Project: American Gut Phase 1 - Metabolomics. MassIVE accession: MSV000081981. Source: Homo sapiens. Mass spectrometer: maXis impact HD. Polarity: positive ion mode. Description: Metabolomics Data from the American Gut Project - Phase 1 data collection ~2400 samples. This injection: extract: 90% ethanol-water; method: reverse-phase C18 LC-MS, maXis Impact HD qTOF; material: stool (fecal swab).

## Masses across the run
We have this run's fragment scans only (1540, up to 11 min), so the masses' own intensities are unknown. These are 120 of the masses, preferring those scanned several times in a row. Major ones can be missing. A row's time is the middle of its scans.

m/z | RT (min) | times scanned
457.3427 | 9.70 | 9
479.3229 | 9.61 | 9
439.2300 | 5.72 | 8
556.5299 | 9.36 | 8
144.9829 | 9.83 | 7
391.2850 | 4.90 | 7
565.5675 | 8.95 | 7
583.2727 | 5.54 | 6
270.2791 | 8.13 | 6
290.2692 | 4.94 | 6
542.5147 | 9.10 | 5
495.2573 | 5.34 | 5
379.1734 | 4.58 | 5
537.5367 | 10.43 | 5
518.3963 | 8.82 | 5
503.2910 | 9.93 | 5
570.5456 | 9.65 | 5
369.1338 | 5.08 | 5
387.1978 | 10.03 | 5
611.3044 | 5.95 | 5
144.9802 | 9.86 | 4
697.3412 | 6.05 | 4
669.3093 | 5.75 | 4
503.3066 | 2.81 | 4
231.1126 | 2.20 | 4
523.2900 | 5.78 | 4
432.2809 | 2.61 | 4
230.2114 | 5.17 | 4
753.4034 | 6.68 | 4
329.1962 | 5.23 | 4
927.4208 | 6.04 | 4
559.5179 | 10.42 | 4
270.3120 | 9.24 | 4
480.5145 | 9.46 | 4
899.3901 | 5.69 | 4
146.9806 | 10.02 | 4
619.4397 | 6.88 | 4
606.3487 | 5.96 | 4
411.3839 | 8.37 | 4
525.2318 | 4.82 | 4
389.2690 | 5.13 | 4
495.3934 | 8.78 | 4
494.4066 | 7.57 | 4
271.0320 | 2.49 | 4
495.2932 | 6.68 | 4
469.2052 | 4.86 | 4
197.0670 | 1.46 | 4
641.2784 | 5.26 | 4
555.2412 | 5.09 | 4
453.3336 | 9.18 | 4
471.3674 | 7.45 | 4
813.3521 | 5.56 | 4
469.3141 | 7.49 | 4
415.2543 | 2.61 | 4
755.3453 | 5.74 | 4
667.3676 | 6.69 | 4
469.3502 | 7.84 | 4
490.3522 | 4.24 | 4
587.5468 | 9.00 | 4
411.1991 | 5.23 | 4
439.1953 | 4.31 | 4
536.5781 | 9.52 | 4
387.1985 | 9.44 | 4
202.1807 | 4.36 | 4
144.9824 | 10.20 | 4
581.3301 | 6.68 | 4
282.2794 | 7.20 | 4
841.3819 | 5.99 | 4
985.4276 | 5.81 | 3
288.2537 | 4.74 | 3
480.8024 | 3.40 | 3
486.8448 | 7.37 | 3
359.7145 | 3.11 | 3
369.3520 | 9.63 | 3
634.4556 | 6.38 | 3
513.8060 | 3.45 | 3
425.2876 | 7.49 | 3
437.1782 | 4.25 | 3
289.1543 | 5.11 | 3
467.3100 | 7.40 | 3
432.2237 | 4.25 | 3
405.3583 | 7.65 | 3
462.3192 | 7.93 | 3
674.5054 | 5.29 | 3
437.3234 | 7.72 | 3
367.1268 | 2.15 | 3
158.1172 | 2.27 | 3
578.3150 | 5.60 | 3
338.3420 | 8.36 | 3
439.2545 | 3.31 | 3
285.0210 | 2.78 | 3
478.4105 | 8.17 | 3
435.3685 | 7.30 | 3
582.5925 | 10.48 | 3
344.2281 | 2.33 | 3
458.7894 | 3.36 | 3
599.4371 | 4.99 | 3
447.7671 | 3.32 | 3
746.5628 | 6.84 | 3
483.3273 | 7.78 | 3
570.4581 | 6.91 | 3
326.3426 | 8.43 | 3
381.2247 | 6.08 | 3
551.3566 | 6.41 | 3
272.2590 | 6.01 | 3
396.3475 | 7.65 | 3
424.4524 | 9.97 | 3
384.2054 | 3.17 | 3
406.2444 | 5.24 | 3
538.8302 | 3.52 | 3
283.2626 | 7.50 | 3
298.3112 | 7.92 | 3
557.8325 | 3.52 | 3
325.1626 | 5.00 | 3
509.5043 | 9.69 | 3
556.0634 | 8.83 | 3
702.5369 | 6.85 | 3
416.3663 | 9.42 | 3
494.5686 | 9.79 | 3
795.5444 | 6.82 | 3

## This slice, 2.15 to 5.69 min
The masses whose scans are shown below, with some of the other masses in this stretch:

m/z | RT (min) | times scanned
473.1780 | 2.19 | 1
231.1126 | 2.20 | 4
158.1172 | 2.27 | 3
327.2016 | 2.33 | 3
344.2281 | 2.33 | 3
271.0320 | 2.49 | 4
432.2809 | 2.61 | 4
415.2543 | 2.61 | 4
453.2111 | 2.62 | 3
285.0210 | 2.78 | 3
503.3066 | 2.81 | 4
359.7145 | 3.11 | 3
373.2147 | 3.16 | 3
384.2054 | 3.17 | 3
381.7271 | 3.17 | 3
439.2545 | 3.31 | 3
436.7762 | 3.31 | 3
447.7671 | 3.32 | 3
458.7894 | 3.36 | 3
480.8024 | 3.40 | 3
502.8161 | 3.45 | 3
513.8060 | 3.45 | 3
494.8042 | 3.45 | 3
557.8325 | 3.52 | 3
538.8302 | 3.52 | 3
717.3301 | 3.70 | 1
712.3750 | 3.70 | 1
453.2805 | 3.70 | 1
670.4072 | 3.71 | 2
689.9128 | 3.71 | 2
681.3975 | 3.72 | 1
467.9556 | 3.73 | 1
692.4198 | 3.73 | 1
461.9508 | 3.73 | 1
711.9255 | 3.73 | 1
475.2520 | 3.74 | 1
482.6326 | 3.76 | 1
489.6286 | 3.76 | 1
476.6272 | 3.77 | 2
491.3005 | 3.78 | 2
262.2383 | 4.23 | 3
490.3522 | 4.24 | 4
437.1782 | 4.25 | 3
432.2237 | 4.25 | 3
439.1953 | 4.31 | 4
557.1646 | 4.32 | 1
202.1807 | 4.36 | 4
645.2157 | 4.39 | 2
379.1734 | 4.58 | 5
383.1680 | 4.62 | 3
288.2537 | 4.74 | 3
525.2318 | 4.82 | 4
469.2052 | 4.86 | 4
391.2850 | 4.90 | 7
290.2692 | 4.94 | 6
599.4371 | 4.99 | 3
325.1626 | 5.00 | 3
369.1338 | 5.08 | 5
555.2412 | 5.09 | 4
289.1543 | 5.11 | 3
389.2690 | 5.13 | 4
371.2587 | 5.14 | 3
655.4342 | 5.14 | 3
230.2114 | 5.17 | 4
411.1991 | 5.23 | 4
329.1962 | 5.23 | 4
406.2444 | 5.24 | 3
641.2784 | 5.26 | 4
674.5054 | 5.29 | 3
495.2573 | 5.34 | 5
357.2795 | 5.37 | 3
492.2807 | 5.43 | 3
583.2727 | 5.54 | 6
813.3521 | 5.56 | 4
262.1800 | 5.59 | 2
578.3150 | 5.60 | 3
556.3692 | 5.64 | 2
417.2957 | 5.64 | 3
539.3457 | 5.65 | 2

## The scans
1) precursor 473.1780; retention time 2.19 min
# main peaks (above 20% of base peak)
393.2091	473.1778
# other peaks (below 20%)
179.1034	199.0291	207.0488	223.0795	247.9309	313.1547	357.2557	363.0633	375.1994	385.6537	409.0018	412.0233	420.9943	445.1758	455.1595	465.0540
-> Losses from the precursor: HPO3 to 393.2091, H3PO4 to 375.1994.

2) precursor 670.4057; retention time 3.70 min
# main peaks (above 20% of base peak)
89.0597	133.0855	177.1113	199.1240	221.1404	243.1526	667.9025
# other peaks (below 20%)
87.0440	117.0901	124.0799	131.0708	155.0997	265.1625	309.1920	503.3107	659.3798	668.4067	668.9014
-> Fragments with one fitting formula: 131.0708 C6H11O3+, 89.0597 C4H9O2+, 87.0440 C4H7O2+. Often a marker: 89.0597 (polyethylene glycol unit); isomers are possible.

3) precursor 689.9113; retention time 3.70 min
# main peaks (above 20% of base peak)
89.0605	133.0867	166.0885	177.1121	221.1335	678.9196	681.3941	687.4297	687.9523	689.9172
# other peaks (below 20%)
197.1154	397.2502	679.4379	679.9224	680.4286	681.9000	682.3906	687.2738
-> Fragments with one fitting formula: 133.0867 C6H13O3+, 89.0605 C4H9O2+. Often a marker: 133.0867 (polyethylene glycol unit), 89.0605 (polyethylene glycol unit); isomers are possible.

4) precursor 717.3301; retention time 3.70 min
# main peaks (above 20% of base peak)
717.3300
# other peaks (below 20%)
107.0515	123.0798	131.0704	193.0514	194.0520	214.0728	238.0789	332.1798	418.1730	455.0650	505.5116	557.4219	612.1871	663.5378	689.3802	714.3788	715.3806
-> Best ion formula, uncertain: C32H54NaO16+. Another ion of the same compound would help confirm this.

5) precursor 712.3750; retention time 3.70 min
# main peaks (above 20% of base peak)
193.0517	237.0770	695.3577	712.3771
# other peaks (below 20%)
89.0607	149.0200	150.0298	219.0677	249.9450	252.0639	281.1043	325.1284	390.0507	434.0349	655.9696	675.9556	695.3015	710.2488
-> Best ion formula, uncertain: C32H58NO16+. This scan alone may not settle the call. Confidence 0.76.
Peak formulas, by exact mass:
  193.0517: C13H7NO+•
  219.0677: C15H9NO+•
  237.0770: C15H11NO2+•
  252.0639: C15H10NO3+
  325.1284: C16H21O7+
  390.0507: C10H16NO15+
  712.3771: C32H58NO16+ (precursor)

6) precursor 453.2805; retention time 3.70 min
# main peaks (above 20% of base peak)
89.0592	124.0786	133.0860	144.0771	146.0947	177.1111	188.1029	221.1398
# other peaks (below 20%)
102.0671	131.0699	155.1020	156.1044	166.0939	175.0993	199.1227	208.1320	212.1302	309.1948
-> Fragments with one fitting formula: 133.0860 C6H13O3+, 89.0592 C4H9O2+. Often a marker: 133.0860 (polyethylene glycol unit), 89.0592 (polyethylene glycol unit); isomers are possible.

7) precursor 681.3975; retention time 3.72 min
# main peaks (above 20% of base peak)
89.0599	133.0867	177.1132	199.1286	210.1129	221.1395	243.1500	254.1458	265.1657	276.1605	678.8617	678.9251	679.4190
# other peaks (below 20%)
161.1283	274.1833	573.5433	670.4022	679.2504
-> Fragments with one fitting formula: 133.0867 C6H13O3+, 89.0599 C4H9O2+. Often a marker: 133.0867 (polyethylene glycol unit), 89.0599 (polyethylene glycol unit); isomers are possible.

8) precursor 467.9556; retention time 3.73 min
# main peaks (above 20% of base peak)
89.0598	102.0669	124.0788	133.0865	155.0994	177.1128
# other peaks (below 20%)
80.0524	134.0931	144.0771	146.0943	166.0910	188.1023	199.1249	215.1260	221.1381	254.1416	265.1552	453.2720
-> Fragments with one fitting formula: 133.0865 C6H13O3+, 89.0598 C4H9O2+. Often a marker: 133.0865 (polyethylene glycol unit), 89.0598 (polyethylene glycol unit); isomers are possible.

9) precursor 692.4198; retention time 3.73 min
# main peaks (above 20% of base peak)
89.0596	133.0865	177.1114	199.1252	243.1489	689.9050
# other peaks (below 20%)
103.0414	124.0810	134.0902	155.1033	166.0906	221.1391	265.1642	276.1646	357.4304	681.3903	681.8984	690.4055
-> Best ion formula, uncertain: C34H62NO13+. This scan alone may not settle the call. Confidence 0.83.
Peak formulas, by exact mass:
  89.0596: C4H9O2+
  133.0865: C6H13O3+
  177.1114: C8H17O4+
  221.1391: C10H21O5+
  265.1642: C12H25O6+

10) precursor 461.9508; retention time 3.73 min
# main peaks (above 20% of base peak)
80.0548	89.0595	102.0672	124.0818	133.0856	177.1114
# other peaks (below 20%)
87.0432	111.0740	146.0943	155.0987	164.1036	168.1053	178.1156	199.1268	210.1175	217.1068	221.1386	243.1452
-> Fragments with one fitting formula: 89.0595 C4H9O2+, 87.0432 C4H7O2+. Often a marker: 89.0595 (polyethylene glycol unit); isomers are possible.

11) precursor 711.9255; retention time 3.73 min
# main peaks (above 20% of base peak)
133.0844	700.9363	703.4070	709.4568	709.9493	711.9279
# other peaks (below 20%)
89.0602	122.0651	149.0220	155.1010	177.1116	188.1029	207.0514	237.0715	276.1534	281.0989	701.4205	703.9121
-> Fragments with one fitting formula: 89.0602 C4H9O2+. Often a marker: 89.0602 (polyethylene glycol unit); isomers are possible.

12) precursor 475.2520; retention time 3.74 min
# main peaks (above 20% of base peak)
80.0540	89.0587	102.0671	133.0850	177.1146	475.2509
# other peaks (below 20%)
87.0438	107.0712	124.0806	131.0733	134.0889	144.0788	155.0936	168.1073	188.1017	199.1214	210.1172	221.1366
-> Ion C21H40NaO10+, likely [M+Na]+ of C21H40O10; structure open. Another ion of the same compound would help confirm this. Confidence 0.71.
Peak formulas, by exact mass:
  87.0438: C4H7O2+
  89.0587: C4H9O2+
  133.0850: C6H13O3+
  221.1366: C10H21O5+
  475.2509: C21H40NaO10+ (precursor)

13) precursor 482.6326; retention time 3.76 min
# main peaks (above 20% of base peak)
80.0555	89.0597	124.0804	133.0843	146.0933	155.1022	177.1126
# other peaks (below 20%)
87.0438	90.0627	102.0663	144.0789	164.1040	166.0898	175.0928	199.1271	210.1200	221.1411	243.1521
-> Fragments with one fitting formula: 89.0597 C4H9O2+, 87.0438 C4H7O2+. Often a marker: 89.0597 (polyethylene glycol unit); isomers are possible.

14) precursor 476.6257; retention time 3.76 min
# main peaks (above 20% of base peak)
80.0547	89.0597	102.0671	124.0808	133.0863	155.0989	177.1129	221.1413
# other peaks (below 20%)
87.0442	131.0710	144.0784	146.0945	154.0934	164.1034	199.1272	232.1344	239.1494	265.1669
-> Fragments with one fitting formula: 133.0863 C6H13O3+, 89.0597 C4H9O2+, 87.0442 C4H7O2+. Often a marker: 133.0863 (polyethylene glycol unit), 89.0597 (polyethylene glycol unit); isomers are possible.

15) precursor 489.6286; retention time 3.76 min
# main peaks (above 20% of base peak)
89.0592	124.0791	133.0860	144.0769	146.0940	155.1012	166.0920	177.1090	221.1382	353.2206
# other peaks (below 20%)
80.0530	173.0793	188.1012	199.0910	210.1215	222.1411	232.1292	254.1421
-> Fragments with one fitting formula: 133.0860 C6H13O3+, 89.0592 C4H9O2+. Often a marker: 133.0860 (polyethylene glycol unit), 89.0592 (polyethylene glycol unit); isomers are possible.

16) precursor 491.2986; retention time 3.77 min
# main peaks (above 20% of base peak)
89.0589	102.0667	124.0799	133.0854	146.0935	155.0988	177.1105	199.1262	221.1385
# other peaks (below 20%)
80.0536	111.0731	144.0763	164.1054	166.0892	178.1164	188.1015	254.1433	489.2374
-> Best ion formula, uncertain: C28H43O7+. Another ion of the same compound would help confirm this. Confidence 0.62.

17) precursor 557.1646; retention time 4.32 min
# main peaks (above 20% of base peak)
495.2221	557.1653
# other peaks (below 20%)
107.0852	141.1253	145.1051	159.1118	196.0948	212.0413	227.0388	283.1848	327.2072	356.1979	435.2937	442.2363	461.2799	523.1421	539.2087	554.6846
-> Fragments with one fitting formula: 107.0852 C8H11+.

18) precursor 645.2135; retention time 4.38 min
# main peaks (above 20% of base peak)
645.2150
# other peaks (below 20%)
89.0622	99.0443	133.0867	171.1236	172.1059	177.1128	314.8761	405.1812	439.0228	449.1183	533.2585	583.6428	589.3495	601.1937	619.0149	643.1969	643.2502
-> Fragments with one fitting formula: 133.0867 C6H13O3+, 99.0443 C5H7O2+. Often a marker: 133.0867 (polyethylene glycol unit); isomers are possible.

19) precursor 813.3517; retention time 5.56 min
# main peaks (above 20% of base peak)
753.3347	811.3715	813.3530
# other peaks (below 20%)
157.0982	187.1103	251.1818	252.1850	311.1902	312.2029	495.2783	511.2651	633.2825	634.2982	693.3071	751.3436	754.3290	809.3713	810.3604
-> No confident match or formula.

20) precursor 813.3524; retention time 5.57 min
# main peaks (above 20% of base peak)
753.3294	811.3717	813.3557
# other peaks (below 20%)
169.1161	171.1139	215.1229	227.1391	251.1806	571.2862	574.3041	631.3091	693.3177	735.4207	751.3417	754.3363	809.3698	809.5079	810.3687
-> Losses from the precursor: C2H4O2 to 753.3294.

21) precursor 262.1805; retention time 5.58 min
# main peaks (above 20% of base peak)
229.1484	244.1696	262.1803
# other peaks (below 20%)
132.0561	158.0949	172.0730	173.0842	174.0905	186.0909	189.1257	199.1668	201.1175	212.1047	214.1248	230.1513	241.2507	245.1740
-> Composition C16H24NO2+; not identified further. This scan alone may not settle the call. Confidence 0.92.
Peak formulas, by exact mass:
  244.1696: C16H22NO+ (H2O lost)
  262.1803: C16H24NO2+ (precursor)

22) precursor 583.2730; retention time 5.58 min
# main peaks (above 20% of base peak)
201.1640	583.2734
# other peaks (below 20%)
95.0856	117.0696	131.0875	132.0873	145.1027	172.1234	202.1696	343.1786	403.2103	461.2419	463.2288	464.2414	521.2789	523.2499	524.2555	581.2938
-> Best ion formula, uncertain: C27H44NaO12+. This scan alone may not settle the call. Confidence 0.86.
Peak formulas, by exact mass:
  95.0856: C7H11+
  117.0696: C9H9+
  172.1234: C13H16+•
  201.1640: C15H21+
  403.2103: C21H32NaO6+
  464.2414: C25H36O8+•
  523.2499: C25H40NaO10+ (C2H4O2 lost)
  583.2734: C27H44NaO12+ (precursor)

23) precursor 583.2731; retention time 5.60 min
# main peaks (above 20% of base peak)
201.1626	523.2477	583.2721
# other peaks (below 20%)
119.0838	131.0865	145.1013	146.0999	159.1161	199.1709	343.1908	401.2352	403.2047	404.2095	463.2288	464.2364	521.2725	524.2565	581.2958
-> Ion C27H44NaO12+, likely [M+Na]+ of C27H44O12; structure open. Confidence 0.72.
Peak formulas, by exact mass:
  145.1013: C11H13+
  159.1161: C12H15+
  201.1626: C15H21+
  401.2352: C17H37O10+
  464.2364: C23H37NaO8+•
  521.2725: C26H42NaO9+ (CH2O3 lost)
  523.2477: C25H40NaO10+ (C2H4O2 lost)
  524.2565: C25H41NaO10+•
  583.2721: C27H44NaO12+ (precursor)

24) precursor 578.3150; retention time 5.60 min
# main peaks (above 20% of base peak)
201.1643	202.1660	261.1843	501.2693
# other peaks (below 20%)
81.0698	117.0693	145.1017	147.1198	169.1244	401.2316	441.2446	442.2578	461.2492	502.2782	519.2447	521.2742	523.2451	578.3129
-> Elutes with scan 23, and together they fit one molecule, C27H44O12, as [M+Na]+ there and [M+NH4]+ here. So this ion is probably C27H48NO12+.
Peak formulas, by exact mass:
  81.0698: C6H9+
  117.0693: C9H9+
  145.1017: C11H13+
  201.1643: C15H21+
  261.1843: C17H25O2+
  401.2316: C24H33O5+
  442.2578: C26H36NO5+
  501.2693: C25H41O10+ (C2H7NO2 lost)
  502.2782: C25H42O10+•
  519.2447: C24H39O12+ (C3H9N lost)
  578.3129: C27H48NO12+ (precursor)

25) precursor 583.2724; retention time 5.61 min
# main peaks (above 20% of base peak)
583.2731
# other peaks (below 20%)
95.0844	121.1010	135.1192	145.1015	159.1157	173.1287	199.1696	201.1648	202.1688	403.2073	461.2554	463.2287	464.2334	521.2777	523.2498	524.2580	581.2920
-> Best ion formula, uncertain: C27H44NaO12+. This scan alone may not settle the call. Confidence 0.86.
Peak formulas, by exact mass:
  95.0844: C7H11+
  121.1010: C9H13+
  145.1015: C11H13+
  159.1157: C12H15+
  199.1696: C12H23O2+
  403.2073: C21H32NaO6+
  461.2554: C26H37O7+
  463.2287: C23H36NaO8+
  523.2498: C25H40NaO10+ (C2H4O2 lost)
  583.2731: C27H44NaO12+ (precursor)

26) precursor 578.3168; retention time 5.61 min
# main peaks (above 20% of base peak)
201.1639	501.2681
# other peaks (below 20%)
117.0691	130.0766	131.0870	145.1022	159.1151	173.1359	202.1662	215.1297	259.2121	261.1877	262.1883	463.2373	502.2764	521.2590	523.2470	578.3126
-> Appears at about the same time as scan 23, and the two masses fit one molecule, C27H44O12, as [M+Na]+ there and [M+NH4]+ here. That would make the ion C27H48NO12+.
Peak formulas, by exact mass:
  117.0691: C9H9+
  201.1639: C15H21+
  501.2681: C25H41O10+ (C2H7NO2 lost)
  502.2764: C25H42O10+•
  521.2590: C24H41O12+ (C3H7N lost)
  578.3126: C27H48NO12+ (precursor)

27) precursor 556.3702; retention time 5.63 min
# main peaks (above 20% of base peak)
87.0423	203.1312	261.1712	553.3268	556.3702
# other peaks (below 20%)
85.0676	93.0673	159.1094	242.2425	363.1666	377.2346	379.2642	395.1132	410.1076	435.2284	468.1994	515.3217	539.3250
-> Composition C26H54NO11+; not identified further. This scan alone may not settle the call.

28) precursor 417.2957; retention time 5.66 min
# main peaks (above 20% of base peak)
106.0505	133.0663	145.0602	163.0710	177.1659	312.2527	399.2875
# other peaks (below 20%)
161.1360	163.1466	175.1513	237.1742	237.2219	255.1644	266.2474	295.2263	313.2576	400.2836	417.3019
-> Best ion formula, uncertain: C21H41N2O6+. Confidence 0.83.
Structure candidates for C21H40N2O6 [M+H]+, most likely first:
  CCCCCCCCCCCCCC(O)CC(=O)NCC(=O)NC(CO)C(=O)O (in silico) 0.05
  CCCCCCCCCCCCCCC(O)C(=O)NCC(=O)NC(CO)C(=O)O (in silico) 0.03
  CCCCCCCCCCC(O)CC(=O)NC(C(=O)NC(CO)C(=O)O)C(C)C (in silico) 0.03
  something else 0.89
Peak formulas, by exact mass:
  106.0505: C3H8NO3+
  145.0602: C5H9N2O3+
  163.0710: C5H11N2O4+
  237.2219: C16H29O+
  266.2474: C17H32NO+
  295.2263: C18H31O3+
  312.2527: C18H34NO3+

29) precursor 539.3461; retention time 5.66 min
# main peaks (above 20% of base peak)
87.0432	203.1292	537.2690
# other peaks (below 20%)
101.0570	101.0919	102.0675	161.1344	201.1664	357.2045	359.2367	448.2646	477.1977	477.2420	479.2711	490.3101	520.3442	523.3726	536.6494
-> Fragments with one fitting formula: 87.0432 C4H7O2+.

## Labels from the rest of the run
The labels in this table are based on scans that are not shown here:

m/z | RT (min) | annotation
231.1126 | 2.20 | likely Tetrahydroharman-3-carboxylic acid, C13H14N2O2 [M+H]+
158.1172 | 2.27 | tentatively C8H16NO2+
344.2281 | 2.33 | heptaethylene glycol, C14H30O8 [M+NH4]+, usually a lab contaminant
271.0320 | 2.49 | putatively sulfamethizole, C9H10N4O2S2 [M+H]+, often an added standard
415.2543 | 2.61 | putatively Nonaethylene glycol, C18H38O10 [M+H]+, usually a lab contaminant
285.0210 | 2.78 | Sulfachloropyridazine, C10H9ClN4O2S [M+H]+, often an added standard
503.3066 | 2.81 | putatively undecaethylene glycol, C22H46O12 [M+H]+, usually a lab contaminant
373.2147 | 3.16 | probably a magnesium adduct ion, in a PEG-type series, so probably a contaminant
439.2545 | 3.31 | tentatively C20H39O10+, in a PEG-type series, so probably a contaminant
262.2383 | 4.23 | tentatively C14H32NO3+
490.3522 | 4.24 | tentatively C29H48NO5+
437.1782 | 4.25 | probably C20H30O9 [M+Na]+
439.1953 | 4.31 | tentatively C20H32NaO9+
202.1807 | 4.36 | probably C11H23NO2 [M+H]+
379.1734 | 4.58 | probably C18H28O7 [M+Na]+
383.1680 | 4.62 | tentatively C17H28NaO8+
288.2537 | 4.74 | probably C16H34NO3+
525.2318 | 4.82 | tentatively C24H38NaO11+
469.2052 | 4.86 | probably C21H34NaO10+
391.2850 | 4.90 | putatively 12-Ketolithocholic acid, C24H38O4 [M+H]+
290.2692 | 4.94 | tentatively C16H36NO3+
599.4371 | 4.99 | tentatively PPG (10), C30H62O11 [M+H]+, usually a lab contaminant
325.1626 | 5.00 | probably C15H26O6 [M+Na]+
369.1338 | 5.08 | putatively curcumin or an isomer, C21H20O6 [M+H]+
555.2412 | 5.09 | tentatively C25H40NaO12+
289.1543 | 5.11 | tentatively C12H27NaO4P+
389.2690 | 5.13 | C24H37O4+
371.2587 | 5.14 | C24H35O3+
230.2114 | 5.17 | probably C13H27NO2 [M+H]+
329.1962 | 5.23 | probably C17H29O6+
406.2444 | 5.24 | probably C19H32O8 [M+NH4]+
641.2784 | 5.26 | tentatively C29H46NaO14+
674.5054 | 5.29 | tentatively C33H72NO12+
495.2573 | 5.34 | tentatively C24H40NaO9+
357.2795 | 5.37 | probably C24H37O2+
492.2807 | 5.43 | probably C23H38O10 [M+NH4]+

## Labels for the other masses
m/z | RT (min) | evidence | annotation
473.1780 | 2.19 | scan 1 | unknown
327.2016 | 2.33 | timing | probably [M+H]+ of the molecule that gives 344.2281 (heptaethylene glycol), usually a lab contaminant
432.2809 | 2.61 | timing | probably [M+NH4]+ of the molecule that gives 415.2543 (putatively Nonaethylene glycol), usually a lab contaminant
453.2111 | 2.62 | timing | probably [M+K]+ of the molecule that gives 415.2543 (putatively Nonaethylene glycol), usually a lab contaminant
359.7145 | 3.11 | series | probably an ethoxylated polymer, one of a series with steps of C2H4O
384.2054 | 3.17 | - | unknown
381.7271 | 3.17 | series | probably an ethoxylated polymer, one of a series with steps of C2H4O
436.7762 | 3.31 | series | probably an ethoxylated polymer, one of a series with steps of C2H4O
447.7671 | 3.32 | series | probably an ethoxylated polymer, one of a series with steps of C2H4O
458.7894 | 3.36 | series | probably an ethoxylated polymer, one of a series with steps of C2H4O
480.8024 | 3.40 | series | probably an ethoxylated polymer, one of a series with steps of C2H4O
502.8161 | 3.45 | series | probably an ethoxylated polymer, one of a series with steps of C2H4O
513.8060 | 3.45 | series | probably an ethoxylated polymer, one of a series with steps of C2H4O
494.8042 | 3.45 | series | probably an ethoxylated polymer, one of a series with steps of C2H4O
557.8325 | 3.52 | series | probably an ethoxylated polymer, one of a series with steps of C2H4O
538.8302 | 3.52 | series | probably an ethoxylated polymer, one of a series with steps of C2H4O
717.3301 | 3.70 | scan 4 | tentatively C32H54NaO16+
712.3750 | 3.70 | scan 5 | tentatively C32H58NO16+
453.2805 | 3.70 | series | probably an ethoxylated polymer, one of a series with steps of C2H4O
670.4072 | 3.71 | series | probably an ethoxylated polymer, one of a series with steps of C2H4O
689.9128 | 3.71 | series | probably an ethoxylated polymer, one of a series with steps of C2H4O
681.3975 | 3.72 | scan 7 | unknown
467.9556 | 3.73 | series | probably an ethoxylated polymer, one of a series with steps of C2H4O
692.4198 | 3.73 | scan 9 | tentatively C34H62NO13+, in a PEG-type series, so probably a contaminant
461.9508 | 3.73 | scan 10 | unknown
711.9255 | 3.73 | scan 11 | unknown
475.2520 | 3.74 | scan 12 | probably C21H40O10 [M+Na]+, in a PEG-type series, so probably a contaminant
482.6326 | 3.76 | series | probably an ethoxylated polymer, one of a series with steps of C2H4O
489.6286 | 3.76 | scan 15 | unknown
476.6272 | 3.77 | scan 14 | unknown
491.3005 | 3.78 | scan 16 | tentatively C28H43O7+
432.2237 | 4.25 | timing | probably [M+NH4]+ of the molecule that gives 437.1782 (C20H30O9)
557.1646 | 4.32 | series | probably an ethoxylated polymer, one of a series with steps of C2H4O
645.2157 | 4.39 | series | probably an ethoxylated polymer, one of a series with steps of C2H4O
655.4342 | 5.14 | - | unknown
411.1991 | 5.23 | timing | probably [M+Na]+ of the molecule that gives 406.2444 (C19H32O8)
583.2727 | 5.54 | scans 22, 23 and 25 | probably C27H44O12 [M+Na]+
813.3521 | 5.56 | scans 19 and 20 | unknown
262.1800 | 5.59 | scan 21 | probably C16H24NO2+
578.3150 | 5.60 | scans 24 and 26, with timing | probably [M+NH4]+ of the molecule that gives 583.2727 (C27H44O12)
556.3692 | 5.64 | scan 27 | probably C26H54NO11+
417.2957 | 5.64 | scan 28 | tentatively C21H41N2O6+
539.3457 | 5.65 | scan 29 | unknown

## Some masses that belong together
- At 2.33 min, 2 masses probably come from one molecule, heptaethylene glycol (C14H30O8), usually a lab contaminant: 344.2281 [M+NH4]+ and 327.2016 [M+H]+.
- At 2.61 min, 3 masses probably come from one molecule, putatively Nonaethylene glycol (C18H38O10), usually a lab contaminant: 415.2543 [M+H]+, 432.2809 [M+NH4]+ and 453.2111 [M+K]+.
- At 4.25 min, 2 masses probably come from one molecule, C20H30O9: 437.1782 [M+Na]+ and 432.2237 [M+NH4]+.
- At 5.24 min, 2 masses probably come from one molecule, C19H32O8: 406.2444 [M+NH4]+ and 411.1991 [M+Na]+.
- At 5.54 min, 2 masses probably come from one molecule, C27H44O12: 583.2727 [M+Na]+ and 578.3150 [M+NH4]+.